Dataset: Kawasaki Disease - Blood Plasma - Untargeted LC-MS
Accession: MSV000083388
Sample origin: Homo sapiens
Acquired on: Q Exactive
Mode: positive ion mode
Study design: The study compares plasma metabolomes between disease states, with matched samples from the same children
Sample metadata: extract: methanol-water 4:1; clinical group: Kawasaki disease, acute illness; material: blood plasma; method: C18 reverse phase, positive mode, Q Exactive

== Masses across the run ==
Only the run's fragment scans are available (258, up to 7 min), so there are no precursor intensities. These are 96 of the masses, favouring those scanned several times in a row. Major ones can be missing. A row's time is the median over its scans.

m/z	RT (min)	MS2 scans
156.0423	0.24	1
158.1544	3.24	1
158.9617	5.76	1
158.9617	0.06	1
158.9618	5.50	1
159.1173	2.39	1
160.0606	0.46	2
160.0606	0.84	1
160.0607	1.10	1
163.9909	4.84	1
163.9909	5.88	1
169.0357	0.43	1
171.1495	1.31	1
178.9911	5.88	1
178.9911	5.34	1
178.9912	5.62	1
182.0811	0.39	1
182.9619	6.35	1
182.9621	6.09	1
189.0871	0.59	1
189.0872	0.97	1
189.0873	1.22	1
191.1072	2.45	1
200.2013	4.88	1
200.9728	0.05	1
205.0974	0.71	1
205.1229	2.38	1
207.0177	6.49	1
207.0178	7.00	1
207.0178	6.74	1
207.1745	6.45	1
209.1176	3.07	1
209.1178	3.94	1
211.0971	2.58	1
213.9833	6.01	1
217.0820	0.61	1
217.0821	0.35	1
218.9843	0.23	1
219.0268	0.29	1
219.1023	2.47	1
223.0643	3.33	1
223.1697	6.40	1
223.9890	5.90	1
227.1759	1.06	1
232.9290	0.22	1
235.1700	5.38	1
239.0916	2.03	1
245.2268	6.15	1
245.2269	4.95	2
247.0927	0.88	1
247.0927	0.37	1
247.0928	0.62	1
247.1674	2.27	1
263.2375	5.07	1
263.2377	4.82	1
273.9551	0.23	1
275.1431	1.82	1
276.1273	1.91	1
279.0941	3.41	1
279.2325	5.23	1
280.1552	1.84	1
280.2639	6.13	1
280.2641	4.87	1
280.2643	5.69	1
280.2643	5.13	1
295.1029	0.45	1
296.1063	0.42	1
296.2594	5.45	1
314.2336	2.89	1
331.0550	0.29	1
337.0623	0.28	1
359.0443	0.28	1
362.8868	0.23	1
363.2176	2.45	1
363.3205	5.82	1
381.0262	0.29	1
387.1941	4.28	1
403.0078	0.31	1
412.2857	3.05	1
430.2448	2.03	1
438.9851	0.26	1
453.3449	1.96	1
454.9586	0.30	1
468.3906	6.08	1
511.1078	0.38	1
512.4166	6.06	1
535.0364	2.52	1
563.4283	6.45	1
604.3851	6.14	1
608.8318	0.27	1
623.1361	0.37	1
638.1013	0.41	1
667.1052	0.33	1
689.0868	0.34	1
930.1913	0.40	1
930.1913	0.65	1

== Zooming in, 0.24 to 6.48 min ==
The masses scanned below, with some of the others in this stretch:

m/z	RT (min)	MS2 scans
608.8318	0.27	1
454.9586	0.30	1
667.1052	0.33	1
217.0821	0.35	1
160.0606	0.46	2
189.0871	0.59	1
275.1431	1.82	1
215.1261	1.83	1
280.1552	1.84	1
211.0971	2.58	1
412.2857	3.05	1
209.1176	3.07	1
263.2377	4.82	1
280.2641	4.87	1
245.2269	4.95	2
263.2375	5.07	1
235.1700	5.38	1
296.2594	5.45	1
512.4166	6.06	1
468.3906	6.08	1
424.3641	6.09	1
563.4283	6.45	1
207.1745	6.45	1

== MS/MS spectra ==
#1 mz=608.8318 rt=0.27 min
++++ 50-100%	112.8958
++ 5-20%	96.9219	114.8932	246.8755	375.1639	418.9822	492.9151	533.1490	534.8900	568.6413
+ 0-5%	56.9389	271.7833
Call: Likely inorganic or metal-containing ion.

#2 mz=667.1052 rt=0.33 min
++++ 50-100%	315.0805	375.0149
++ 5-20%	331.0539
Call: Ranked ion formulas (unconfirmed): C33H24NaO14+ 0.30.

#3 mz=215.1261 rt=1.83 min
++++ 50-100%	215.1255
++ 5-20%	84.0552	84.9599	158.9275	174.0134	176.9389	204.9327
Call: Likely inorganic or metal-containing ion.

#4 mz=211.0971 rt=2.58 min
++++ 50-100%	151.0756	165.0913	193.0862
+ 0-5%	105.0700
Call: [M+H]+ of C11H14O4; a weak lead is 3-(3,5-dimethoxyphenyl)propanoic acid, COc1cc(CCC(=O)O)cc(OC)c1 or something close to it. Likely class: Phenylpropanoic acids.
Peak assignments:
  193.0862 C11H13O3+ (loss of H2O)
  165.0913 C10H13O2+ (loss of CH2O2)
  151.0756 C9H11O2+ (loss of C2H4O2)
  105.0700 C8H9+
Structure candidates for C11H14O4 [M+H]+, most likely first:
  38% 3-(3,5-dimethoxyphenyl)propanoic acid, COc1cc(CCC(=O)O)cc(OC)c1
  62% not listed

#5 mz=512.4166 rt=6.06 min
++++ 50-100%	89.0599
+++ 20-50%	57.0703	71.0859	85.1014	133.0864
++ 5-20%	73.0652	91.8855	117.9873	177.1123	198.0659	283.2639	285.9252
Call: [M+NH4]+ of C26H54O8; a weak lead is Dodecylheptaglycol, CCCCCCCCCCCCOCCOCCOCCOCCOCCOCCOCCO or something close to it. Likely class: Organooxygen compounds.
Peak assignments:
  177.1123 C8H17O4+
  133.0864 C6H13O3+
  89.0599 C4H9O2+
  85.1014 C6H13+
  73.0652 C4H9O+
  71.0859 C5H11+
  57.0703 C4H9+

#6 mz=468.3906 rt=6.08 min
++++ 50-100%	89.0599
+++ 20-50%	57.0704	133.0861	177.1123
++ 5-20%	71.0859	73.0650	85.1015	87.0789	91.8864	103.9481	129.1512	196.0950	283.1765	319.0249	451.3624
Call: [M+NH4]+ of C24H50O7; a weak lead is Hexaethylene glycol monododecyl ether, CCCCCCCCCCCCOCCOCCOCCOCCOCCOCCO or something close to it. Likely class: Organooxygen compounds.
Peak assignments:
  451.3624 C24H51O7+ (loss of NH3)
  283.1765 C12H27O7+
  85.1015 C6H13+
  73.0650 C4H9O+
  71.0859 C5H11+
  57.0704 C4H9+

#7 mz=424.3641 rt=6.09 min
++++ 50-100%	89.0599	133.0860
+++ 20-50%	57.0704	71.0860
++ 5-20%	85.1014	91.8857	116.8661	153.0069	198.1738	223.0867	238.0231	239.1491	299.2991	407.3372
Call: [M+NH4]+ of C22H46O6; a weak lead is Laureth-5, CCCCCCCCCCCCOCCOCCOCCOCCOCCO or something close to it.
Peak assignments:
  407.3372 C22H47O6+ (loss of NH3)
  239.1491 C10H23O6+
  85.1014 C6H13+
  71.0860 C5H11+
  57.0704 C4H9+

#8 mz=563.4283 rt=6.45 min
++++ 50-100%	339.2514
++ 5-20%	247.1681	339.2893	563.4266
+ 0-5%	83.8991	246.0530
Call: Tentative composition C32H60NaO6+.
Peak assignments:
  563.4266 C32H60NaO6+ precursor
  339.2514 C18H36NaO4+
  247.1681 C14H24NaO2+

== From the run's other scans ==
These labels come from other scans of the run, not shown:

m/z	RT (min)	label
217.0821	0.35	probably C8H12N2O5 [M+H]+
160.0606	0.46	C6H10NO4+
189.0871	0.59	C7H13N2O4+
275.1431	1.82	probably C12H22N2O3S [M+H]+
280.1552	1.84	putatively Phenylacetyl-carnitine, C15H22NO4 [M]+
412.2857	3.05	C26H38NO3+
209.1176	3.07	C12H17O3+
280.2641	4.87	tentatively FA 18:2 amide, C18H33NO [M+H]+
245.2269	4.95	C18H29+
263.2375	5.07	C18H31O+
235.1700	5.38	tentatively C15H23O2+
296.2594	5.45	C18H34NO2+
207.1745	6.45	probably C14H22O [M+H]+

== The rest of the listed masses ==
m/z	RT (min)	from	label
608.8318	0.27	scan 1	probably an inorganic or metal-containing ion
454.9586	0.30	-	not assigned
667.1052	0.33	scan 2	not assigned
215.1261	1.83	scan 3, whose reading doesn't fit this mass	not assigned
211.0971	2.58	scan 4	tentatively 3-(3,5-dimethoxyphenyl)propanoic acid or an isomer, C11H14O4 [M+H]+
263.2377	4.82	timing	probably [M+H-NH3]+ of the molecule that gives 280.2641 (tentatively FA 18:2 amide)
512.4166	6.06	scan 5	tentatively Dodecylheptaglycol or an isomer, C26H54O8 [M+NH4]+, usually a lab contaminant
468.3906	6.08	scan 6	tentatively Hexaethylene glycol monododecyl ether or an isomer, C24H50O7 [M+NH4]+, usually a lab contaminant
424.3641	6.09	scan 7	tentatively Laureth-5 or an isomer, C22H46O6 [M+NH4]+, usually a lab contaminant
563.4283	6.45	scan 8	tentatively C32H60NaO6+

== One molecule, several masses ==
- At 4.87 min, 2 masses probably come from one molecule, tentatively FA 18:2 amide (C18H33NO): 280.2641 [M+H]+ and 263.2377 [M+H-NH3]+.